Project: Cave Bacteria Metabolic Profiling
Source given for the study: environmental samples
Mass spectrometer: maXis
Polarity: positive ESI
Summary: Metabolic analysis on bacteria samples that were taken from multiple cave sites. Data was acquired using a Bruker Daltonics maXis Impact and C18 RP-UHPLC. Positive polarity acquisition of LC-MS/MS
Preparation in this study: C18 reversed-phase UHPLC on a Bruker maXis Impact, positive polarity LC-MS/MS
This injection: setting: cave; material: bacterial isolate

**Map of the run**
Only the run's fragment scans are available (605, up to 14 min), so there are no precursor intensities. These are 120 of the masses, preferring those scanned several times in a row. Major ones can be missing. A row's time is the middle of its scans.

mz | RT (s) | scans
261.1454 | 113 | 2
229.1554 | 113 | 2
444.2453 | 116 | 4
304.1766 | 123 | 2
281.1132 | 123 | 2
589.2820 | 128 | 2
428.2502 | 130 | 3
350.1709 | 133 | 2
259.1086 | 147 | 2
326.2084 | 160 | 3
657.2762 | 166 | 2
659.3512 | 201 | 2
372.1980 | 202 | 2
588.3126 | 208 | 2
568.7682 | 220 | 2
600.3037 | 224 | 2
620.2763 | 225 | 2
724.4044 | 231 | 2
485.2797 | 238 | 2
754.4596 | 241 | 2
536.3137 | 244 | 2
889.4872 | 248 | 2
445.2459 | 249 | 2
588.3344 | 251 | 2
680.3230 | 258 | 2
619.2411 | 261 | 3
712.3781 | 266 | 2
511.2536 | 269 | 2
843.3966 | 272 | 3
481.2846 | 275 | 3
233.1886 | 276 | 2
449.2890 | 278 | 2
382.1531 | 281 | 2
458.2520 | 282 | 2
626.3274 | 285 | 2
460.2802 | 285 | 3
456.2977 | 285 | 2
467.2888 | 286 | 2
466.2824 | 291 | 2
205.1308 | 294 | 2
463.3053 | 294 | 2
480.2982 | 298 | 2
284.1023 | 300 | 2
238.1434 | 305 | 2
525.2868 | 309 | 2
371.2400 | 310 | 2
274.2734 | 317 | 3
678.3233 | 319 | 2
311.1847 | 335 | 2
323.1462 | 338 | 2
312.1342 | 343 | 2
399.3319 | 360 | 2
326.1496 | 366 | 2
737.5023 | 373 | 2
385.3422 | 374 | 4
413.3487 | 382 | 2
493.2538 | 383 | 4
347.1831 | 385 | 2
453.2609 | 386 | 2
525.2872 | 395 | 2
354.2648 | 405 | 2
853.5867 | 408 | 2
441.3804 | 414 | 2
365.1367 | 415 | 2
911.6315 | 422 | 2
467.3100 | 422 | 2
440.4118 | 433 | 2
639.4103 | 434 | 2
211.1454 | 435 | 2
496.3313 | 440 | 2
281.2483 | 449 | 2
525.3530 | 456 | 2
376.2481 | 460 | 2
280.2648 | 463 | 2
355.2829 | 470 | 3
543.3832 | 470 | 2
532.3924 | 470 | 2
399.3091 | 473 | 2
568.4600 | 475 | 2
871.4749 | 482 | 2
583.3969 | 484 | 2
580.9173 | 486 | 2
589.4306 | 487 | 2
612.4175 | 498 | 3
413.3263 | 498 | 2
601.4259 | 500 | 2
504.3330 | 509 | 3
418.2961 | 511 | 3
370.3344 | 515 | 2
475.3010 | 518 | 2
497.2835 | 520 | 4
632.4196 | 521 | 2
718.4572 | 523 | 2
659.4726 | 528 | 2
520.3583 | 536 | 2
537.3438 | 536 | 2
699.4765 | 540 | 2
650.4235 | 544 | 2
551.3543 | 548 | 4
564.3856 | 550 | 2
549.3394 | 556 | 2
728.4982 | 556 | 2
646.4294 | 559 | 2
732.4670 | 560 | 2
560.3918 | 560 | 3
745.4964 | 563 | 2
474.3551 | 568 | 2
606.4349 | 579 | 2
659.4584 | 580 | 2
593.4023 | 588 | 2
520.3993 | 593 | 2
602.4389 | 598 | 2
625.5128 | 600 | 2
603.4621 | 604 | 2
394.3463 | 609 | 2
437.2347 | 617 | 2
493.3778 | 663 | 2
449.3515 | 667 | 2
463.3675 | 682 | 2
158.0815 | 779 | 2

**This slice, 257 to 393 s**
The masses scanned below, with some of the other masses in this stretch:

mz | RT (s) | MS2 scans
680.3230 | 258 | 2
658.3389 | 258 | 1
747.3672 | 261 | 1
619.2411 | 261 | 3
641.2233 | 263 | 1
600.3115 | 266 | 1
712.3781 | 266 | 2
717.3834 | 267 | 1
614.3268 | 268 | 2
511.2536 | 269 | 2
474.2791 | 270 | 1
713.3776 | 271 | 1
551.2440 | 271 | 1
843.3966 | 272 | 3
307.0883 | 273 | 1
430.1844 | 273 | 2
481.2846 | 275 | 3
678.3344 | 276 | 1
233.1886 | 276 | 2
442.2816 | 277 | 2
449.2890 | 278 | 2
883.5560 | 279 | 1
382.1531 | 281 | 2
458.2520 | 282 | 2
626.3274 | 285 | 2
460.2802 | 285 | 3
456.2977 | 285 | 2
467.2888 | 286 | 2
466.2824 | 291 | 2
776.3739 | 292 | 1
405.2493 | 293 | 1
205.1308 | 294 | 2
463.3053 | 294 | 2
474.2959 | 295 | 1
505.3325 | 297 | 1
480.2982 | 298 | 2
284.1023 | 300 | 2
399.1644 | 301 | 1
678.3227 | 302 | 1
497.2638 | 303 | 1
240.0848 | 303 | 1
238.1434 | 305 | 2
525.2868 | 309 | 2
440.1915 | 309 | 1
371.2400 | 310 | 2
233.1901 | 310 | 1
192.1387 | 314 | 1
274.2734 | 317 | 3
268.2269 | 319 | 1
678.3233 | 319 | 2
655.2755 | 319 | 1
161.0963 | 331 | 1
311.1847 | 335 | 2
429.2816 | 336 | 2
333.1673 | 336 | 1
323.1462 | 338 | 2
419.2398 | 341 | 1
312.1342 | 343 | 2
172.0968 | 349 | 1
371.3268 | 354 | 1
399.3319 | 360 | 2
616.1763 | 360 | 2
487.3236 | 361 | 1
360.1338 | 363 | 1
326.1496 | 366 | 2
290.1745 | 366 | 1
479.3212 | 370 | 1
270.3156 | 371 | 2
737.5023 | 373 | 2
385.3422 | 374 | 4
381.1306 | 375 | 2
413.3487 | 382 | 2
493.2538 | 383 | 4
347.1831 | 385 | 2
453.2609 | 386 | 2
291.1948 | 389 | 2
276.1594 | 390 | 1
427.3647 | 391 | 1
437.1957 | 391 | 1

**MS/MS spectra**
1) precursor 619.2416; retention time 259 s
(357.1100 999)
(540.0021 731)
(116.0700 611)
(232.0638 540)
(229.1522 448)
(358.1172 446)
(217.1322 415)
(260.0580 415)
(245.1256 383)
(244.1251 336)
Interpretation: Tentative composition C29H39N4O9S+. This scan alone may not settle the call.
Assigned peaks:
245.1256 C9H17N4O4+
229.1522 C11H21N2O3+
116.0700 C5H10NO2+

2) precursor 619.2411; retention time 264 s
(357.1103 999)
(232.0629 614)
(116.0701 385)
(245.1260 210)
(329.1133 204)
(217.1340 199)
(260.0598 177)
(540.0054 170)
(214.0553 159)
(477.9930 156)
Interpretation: Tentative composition C29H39N4O9S+.
Assigned peaks:
260.0598 C10H14NO5S+
217.1340 C13H17N2O+
116.0701 C5H10NO2+

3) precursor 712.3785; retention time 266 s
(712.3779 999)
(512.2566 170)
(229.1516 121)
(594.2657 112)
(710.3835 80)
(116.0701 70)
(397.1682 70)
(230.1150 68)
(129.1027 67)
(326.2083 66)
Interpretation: Fragments with one fitting formula: 116.0701 C5H10NO2+. Formula: undetermined. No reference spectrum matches.

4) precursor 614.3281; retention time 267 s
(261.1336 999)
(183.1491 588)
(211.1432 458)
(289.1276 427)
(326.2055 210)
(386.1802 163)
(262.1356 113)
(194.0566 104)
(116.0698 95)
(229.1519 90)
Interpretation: Tentative composition C30H44N7O7+.
Assigned peaks:
211.1432 C11H19N2O2+
194.0566 C8H8N3O3+
183.1491 C10H19N2O+

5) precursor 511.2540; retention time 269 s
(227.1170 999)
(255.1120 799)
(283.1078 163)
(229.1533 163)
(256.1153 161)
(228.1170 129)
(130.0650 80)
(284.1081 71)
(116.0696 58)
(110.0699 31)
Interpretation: Likely formula C27H34N4O6 ([M+H]+, ion C27H35N4O6+).
Assigned peaks:
283.1078 C16H15N2O3+
229.1533 C11H21N2O3+
228.1170 C6H18N3O6+
227.1170 C14H15N2O+
130.0650 C9H8N+
116.0696 C5H10NO2+

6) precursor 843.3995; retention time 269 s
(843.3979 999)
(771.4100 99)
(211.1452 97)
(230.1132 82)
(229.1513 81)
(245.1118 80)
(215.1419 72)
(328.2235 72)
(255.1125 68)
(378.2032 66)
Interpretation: Likely formula C41H56N8O10 ([M+Na]+, ion C41H56N8NaO10+). Another ion of the same compound would help confirm this.

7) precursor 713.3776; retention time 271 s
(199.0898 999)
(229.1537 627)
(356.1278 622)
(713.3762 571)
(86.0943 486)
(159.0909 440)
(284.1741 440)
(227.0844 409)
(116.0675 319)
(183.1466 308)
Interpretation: Formula: undetermined. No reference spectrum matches.

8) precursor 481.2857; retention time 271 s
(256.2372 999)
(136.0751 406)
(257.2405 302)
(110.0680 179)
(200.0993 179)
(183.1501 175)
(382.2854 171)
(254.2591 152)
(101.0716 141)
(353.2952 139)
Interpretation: Fragments with one fitting formula: 101.0716 C4H9N2O+. Formula: undetermined. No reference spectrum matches.

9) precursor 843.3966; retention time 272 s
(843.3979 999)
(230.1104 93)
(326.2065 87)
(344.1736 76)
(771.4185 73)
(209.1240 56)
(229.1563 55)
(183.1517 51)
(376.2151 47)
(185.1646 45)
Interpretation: Tentative composition C41H56N8NaO10+. Another ion of the same compound would help confirm this.
Assigned peaks:
843.3979 C41H56N8NaO10+ precursor
185.1646 C10H21N2O+

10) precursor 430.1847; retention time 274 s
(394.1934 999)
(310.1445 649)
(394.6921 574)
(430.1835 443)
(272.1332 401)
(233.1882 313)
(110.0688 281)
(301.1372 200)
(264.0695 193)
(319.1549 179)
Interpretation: Formula: undetermined. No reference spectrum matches.

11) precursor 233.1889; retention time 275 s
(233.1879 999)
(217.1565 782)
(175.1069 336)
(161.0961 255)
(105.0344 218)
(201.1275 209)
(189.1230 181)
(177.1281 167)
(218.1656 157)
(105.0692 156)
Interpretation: Losses from the precursor: C4H8 to 177.1281. Formula: undetermined. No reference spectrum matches.

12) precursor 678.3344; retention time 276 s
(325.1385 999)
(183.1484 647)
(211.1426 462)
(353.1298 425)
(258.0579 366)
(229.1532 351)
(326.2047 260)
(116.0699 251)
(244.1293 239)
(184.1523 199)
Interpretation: Fragments with one fitting formula: 116.0699 C5H10NO2+. Formula: undetermined. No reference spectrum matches.

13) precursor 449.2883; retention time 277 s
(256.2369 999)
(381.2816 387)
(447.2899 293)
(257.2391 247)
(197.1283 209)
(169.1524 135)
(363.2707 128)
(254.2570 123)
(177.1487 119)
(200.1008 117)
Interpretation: Formula: undetermined. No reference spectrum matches.

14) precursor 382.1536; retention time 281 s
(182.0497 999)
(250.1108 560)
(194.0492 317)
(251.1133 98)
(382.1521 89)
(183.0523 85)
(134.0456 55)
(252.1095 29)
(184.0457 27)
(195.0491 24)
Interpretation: [M+H]+ of C16H23N5O4S, probably CSc1nc(NCC=C(C)C)c2ncn(C3OC(CO)C(O)C3O)c2n1.
Structure candidates for C16H23N5O4S [M+H]+, most likely first:
CSc1nc(NCC=C(C)C)c2ncn(C3OC(CO)C(O)C3O)c2n1: 0.74
something else: 0.26

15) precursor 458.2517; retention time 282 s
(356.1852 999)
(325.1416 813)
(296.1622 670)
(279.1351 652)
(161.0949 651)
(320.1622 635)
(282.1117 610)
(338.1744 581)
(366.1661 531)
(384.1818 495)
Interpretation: Likely formula C26H35NO6 ([M+H]+, ion C26H36NO6+).
Assigned peaks:
384.1818 C22H26NO5+
356.1852 C21H26NO4+
338.1744 C21H24NO3+
325.1416 C20H21O4+
282.1117 C17H16NO3+
279.1351 C19H19O2+
161.0949 C11H13O+

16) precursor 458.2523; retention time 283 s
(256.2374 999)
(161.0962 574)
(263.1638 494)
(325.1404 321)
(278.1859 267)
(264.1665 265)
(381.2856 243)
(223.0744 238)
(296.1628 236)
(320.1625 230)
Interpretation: Tentative composition C26H36NO6+.
Assigned peaks:
325.1404 C20H21O4+
296.1628 C19H22NO2+
263.1638 C16H23O3+
223.0744 C15H11O2+
161.0962 C11H13O+

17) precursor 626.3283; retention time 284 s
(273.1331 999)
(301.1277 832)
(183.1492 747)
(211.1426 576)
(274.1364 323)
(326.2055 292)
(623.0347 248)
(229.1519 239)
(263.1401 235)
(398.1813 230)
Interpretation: Likely formula C31H43N7O7 ([M+H]+, ion C31H44N7O7+).
Assigned peaks:
183.1492 C10H19N2O+

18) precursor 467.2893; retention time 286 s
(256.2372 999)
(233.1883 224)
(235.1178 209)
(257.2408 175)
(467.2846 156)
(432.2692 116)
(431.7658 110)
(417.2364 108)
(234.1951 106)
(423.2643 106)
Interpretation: Formula: undetermined. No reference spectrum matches.

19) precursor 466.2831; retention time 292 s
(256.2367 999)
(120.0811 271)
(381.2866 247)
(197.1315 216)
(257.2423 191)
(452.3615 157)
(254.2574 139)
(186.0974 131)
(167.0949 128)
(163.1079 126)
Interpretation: Formula: undetermined. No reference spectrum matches.

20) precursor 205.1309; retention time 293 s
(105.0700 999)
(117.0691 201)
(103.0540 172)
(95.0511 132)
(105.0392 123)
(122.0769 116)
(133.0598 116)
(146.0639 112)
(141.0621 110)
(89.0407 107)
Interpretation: Fragments with one fitting formula: 95.0511 C6H7O+. Formula: undetermined. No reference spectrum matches.

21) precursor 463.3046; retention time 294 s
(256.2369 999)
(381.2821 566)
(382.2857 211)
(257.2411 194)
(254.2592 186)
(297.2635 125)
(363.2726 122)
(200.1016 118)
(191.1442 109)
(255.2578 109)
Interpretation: Formula: undetermined. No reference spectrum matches.

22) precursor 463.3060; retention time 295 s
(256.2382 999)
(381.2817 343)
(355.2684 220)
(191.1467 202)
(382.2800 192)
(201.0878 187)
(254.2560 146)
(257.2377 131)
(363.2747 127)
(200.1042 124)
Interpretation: Formula: undetermined. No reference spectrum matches.

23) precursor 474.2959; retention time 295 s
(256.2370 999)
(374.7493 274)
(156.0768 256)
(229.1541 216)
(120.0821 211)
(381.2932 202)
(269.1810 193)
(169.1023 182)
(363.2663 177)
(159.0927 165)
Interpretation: Tentative formulas, best first: C26H40N3O5+ 0.09. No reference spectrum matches.

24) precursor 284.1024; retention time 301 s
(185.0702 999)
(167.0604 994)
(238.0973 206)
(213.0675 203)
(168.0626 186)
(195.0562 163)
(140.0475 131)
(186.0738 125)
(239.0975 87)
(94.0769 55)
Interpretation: Likely formula C15H13N3O3 ([M+H]+, ion C15H14N3O3+). Likely class: Indoles and derivatives.
Assigned peaks:
238.0973 C14H12N3O+
213.0675 C12H9N2O2+
195.0562 C12H7N2O+
185.0702 C11H9N2O+
167.0604 C11H7N2+
Structure candidates for C15H13N3O3 [M+H]+, most likely first:
2-(9H-pyrido[3,4-b]indole-3-carbonylamino)propanoic acid, CC(NC(=O)c1cc2c(cn1)[nH]c1ccccc12)C(=O)O: 0.51
CC(NC(=O)c1nccc2c1[nH]c1ccccc12)C(=O)O (in silico): 0.08
something else: 0.41

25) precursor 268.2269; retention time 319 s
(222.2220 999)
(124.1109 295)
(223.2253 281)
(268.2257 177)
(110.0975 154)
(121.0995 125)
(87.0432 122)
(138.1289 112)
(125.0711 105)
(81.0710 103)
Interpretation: Tentative composition C16H30NO2+.
Assigned peaks:
268.2257 C16H30NO2+ precursor
222.2220 C15H28N+
138.1289 C9H16N+
124.1109 C8H14N+
121.0995 C9H13+
110.0975 C7H12N+
87.0432 C4H7O2+
81.0710 C6H9+

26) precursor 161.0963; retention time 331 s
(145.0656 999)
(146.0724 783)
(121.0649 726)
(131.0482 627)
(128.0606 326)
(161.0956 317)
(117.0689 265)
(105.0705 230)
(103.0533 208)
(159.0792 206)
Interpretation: Ion formula C11H13O+; adduct and structure open.
Assigned peaks:
161.0956 C11H13O+ precursor
145.0656 C10H9O+
131.0482 C9H7O+
121.0649 C8H9O+
117.0689 C9H9+
105.0705 C8H9+
103.0533 C8H7+

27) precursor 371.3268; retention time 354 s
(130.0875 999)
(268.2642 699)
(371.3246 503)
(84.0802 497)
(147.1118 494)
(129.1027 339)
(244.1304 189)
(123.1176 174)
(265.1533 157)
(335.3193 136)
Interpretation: Ion formula C21H43N2O3+; adduct and structure open.
Assigned peaks:
268.2642 C17H34NO+
147.1118 C6H15N2O2+
130.0875 C6H12NO2+
129.1027 C6H13N2O+
123.1176 C9H15+
84.0802 C5H10N+

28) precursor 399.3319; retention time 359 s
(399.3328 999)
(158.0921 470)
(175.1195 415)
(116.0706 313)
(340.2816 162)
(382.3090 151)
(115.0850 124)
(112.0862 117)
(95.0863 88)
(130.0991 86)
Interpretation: Likely formula C21H42N4O3 ([M+H]+, ion C21H43N4O3+).
Assigned peaks:
399.3328 C21H43N4O3+ precursor
382.3090 C21H40N3O3+
340.2816 C20H38NO3+
175.1195 C6H15N4O2+
158.0921 C6H12N3O2+
116.0706 C5H10NO2+
115.0850 C5H11N2O+
112.0862 C5H10N3+
95.0863 C7H11+
Structure candidates for C21H42N4O3 [M+H]+, most likely first:
Arg-C15:0, CCCCCCCCCCCCCCC(=O)NC(CCCNC(=N)N)C(=O)O (in silico): 0.19
something else: 0.81

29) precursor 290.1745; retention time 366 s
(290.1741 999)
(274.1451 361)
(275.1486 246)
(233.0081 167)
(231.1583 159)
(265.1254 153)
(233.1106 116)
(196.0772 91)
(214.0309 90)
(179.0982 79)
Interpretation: Tentative composition C17H24NO3+. This scan alone may not settle the call.

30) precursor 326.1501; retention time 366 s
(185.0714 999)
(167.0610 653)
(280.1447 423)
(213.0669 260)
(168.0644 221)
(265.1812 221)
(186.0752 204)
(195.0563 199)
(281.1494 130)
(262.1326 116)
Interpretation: Likely formula C18H19N3O3 ([M+H]+, ion C18H20N3O3+).
Assigned peaks:
280.1447 C17H18N3O+
262.1326 C17H16N3+
213.0669 C12H9N2O2+
195.0563 C12H7N2O+
185.0714 C11H9N2O+
167.0610 C11H7N2+
Structure candidates for C18H19N3O3 [M+H]+, most likely first:
CC(C)CC(NC(=O)c1cc2c(cn1)[nH]c1ccccc12)C(=O)O: 0.51
CCC(C)C(NC(=O)c1cc2c(cn1)[nH]c1ccccc12)C(=O)O: 0.07
something else: 0.42

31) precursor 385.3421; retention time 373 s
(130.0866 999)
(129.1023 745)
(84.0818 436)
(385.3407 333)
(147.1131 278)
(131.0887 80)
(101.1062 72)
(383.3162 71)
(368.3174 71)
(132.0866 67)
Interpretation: Level 3: C22H44N2O3 | [M+H]+ | Lys-C16:0 or isomer | CCCCCCCCCCCCCCCC(=O)NC(CCCCN)C(=O)O The isomer CCCCCCCCCCCCCCCC(=O)NCCCCC(N)C(=O)O fits about as well.
Assigned peaks:
385.3407 C22H45N2O3+ precursor
368.3174 C22H42NO3+
147.1131 C6H15N2O2+
130.0866 C6H12NO2+
129.1023 C6H13N2O+
101.1062 C5H13N2+
84.0818 C5H10N+

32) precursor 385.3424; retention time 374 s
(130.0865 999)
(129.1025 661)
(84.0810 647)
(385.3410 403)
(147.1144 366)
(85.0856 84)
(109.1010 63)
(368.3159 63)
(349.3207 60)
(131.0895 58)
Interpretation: [M+H]+ of Lys-C16:0 (C22H44N2O3); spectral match. CCCCCCCCCCCCCCCC(=O)NC(CCCCN)C(=O)O The spectrum does not separate it from CCCCCCCCCCCCCCCC(=O)NCCCCC(N)C(=O)O.
Assigned peaks:
385.3410 C22H45N2O3+ precursor
368.3159 C22H42NO3+
349.3207 C22H41N2O+
147.1144 C6H15N2O2+
130.0865 C6H12NO2+
129.1025 C6H13N2O+
109.1010 C8H13+
84.0810 C5H10N+

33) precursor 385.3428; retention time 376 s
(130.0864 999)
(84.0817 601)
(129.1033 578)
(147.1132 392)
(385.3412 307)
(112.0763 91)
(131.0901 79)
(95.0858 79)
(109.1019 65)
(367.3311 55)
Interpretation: [M+H]+ of Lys-C16:0 (C22H44N2O3); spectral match. CCCCCCCCCCCCCCCC(=O)NC(CCCCN)C(=O)O Ambiguous: CCCCCCCCCCCCCCCC(=O)NCCCCC(N)C(=O)O fits too.
Assigned peaks:
385.3412 C22H45N2O3+ precursor
367.3311 C22H43N2O2+
147.1132 C6H15N2O2+
130.0864 C6H12NO2+
129.1033 C6H13N2O+
112.0763 C6H10NO+
109.1019 C8H13+
95.0858 C7H11+
84.0817 C5H10N+

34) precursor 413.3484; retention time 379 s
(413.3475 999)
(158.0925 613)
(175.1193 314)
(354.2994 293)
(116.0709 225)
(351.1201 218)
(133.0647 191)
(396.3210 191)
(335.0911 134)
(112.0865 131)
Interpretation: Formula C22H44N4O3, ion [M+H]+. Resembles C16:0 N-Acyl Arginine (CCCCCCCCCCCCCCCC(=O)NC(CCCN=C(N)N)C(=O)O) but not peak for peak; possibly an isomer. Branching and double-bond position are not determined by this spectrum.
Assigned peaks:
413.3475 C22H45N4O3+ precursor
396.3210 C22H42N3O3+
354.2994 C21H40NO3+
175.1193 C6H15N4O2+
158.0925 C6H12N3O2+
116.0709 C5H10NO2+
112.0865 C5H10N3+

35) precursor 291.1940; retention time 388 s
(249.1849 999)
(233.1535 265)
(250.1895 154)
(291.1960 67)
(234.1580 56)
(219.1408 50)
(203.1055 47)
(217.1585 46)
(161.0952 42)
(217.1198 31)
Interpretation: Ion formula C18H27O3+; adduct and structure open.
Assigned peaks:
291.1960 C18H27O3+ precursor
249.1849 C16H25O2+
233.1535 C15H21O2+
217.1585 C15H21O+
203.1055 C13H15O2+
161.0952 C11H13O+
Structure candidates, most likely first:
COC(=O)CC(O)c1cc(C(C)(C)C)c(O)c(C(C)(C)C)c1 as [M+H-H2O]+: 0.08
1-(3,5-ditert-butyl-4-hydroxyphenyl)butane-1,3-dione, CC(=O)CC(=O)c1cc(C(C)(C)C)c(O)c(C(C)(C)C)c1 as [M+H]+: 0.05
something else: 0.87

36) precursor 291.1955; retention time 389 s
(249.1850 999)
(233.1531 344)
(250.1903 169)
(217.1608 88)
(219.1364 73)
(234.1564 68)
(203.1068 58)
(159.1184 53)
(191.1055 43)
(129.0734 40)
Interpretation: Ion formula C18H27O3+; adduct and structure open.
Assigned peaks:
249.1850 C16H25O2+
233.1531 C15H21O2+
219.1364 C14H19O2+
217.1608 C15H21O+
203.1068 C13H15O2+
191.1055 C12H15O2+
159.1184 C12H15+
Structure candidates, most likely first:
COC(=O)CC(O)c1cc(C(C)(C)C)c(O)c(C(C)(C)C)c1 as [M+H-H2O]+: 0.08
1-(3,5-ditert-butyl-4-hydroxyphenyl)butane-1,3-dione, CC(=O)CC(=O)c1cc(C(C)(C)C)c(O)c(C(C)(C)C)c1 as [M+H]+: 0.05
something else: 0.87

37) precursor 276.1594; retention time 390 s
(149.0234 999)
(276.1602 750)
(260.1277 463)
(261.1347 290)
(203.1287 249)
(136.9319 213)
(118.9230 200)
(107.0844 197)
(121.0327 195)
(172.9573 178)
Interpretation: Likely formula C16H21NO3 ([M+H]+, ion C16H22NO3+).
Assigned peaks:
276.1602 C16H22NO3+ precursor
260.1277 C15H18NO3+
149.0234 C8H5O3+
107.0844 C8H11+
Structure candidates for C16H21NO3 [M+H]+, most likely first:
Methylenedioxypyrovalerone, CCCC(C(=O)c1ccc2c(c1)OCO2)N1CCCC1: 0.48
1-(1,3-benzodioxol-4-yl)-2-pyrrolidin-1-ylpentan-1-one, CCCC(C(=O)c1cccc2c1OCO2)N1CCCC1: 0.03
something else: 0.49

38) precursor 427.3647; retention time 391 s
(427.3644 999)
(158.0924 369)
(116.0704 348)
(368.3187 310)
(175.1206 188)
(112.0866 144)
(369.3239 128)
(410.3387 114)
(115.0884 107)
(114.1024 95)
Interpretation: [M+H]+ of C23H46N4O3; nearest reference CCCCCCCCCCCCCCCCC(=O)NC(CCCN=C(N)N)C(=O)O, or a close isomer. Branching and double-bond position are not determined by this spectrum.
Assigned peaks:
427.3644 C23H47N4O3+ precursor
410.3387 C23H44N3O3+
368.3187 C22H42NO3+
158.0924 C6H12N3O2+
116.0704 C5H10NO2+
115.0884 C5H11N2O+
114.1024 C5H12N3+
112.0866 C5H10N3+

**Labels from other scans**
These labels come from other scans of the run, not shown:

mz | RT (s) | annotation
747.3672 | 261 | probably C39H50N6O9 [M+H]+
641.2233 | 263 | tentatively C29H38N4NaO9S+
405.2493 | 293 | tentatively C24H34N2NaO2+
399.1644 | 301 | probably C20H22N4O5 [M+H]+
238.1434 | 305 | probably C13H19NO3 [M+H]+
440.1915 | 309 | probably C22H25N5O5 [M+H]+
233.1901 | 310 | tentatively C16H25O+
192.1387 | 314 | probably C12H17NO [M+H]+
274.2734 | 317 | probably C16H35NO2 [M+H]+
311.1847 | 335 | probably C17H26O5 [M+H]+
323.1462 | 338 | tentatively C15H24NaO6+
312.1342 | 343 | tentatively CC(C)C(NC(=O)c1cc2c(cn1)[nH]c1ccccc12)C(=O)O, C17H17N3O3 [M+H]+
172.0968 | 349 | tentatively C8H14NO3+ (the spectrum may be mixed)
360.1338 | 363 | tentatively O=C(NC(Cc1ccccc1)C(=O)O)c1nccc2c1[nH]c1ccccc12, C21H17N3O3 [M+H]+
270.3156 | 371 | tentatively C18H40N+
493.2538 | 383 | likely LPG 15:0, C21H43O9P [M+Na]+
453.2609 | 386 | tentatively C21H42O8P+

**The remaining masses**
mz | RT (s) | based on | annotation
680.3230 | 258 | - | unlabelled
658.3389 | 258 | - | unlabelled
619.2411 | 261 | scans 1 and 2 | tentatively C29H39N4O9S+
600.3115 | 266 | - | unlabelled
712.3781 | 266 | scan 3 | unlabelled
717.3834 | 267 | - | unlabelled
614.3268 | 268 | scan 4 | tentatively C30H44N7O7+
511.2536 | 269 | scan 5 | probably C27H34N4O6 [M+H]+
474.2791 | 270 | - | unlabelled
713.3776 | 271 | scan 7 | unlabelled
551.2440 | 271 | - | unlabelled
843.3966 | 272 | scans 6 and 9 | probably C41H56N8O10 [M+Na]+
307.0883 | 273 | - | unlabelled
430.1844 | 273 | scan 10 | unlabelled
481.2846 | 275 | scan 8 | unlabelled
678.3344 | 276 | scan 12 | unlabelled
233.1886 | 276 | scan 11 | unlabelled
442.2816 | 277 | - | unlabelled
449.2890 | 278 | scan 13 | unlabelled
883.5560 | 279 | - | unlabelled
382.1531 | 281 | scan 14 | likely CSc1nc(NCC=C(C)C)c2ncn(C3OC(CO)C(O)C3O)c2n1, C16H23N5O4S [M+H]+
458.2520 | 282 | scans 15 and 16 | probably C26H35NO6 [M+H]+
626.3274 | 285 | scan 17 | probably C31H43N7O7 [M+H]+
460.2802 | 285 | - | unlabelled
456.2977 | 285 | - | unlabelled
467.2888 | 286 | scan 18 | unlabelled
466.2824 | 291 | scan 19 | unlabelled
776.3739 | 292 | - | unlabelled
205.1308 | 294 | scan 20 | unlabelled
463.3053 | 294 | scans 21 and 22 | unlabelled
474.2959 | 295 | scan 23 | unlabelled
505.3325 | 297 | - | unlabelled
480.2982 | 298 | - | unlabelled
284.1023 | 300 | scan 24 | probably C15H13N3O3 [M+H]+
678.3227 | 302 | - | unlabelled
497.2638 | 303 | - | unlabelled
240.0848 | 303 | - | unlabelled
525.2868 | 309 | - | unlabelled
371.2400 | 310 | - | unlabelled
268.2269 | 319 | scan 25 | tentatively C16H30NO2+
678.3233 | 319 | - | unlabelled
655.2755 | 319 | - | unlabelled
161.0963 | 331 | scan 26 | C11H13O+
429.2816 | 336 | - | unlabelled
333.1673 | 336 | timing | probably [M+Na]+ of the molecule that gives 311.1847 (C17H26O5)
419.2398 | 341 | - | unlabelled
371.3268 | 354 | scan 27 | C21H43N2O3+
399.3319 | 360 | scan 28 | probably C21H42N4O3 [M+H]+
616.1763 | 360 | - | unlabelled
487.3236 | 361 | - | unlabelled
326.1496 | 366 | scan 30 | probably C18H19N3O3 [M+H]+
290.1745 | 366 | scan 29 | tentatively C17H24NO3+
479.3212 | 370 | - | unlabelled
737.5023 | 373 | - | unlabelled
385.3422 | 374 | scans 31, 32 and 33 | putatively Lys-C16:0 or an isomer, C22H44N2O3 [M+H]+
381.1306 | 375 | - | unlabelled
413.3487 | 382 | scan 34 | tentatively C16:0 N-Acyl Arginine or an isomer, C22H44N4O3 [M+H]+
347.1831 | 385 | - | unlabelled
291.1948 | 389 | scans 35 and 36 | C18H27O3+
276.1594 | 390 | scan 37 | probably C16H21NO3 [M+H]+
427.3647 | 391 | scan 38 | tentatively CCCCCCCCCCCCCCCCC(=O)NC(CCCN=C(N)N)C(=O)O or an isomer, C23H46N4O3 [M+H]+
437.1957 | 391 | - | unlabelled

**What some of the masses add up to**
- At 335 s, 2 masses probably come from one molecule, C17H26O5: 311.1847 [M+H]+ and 333.1673 [M+Na]+.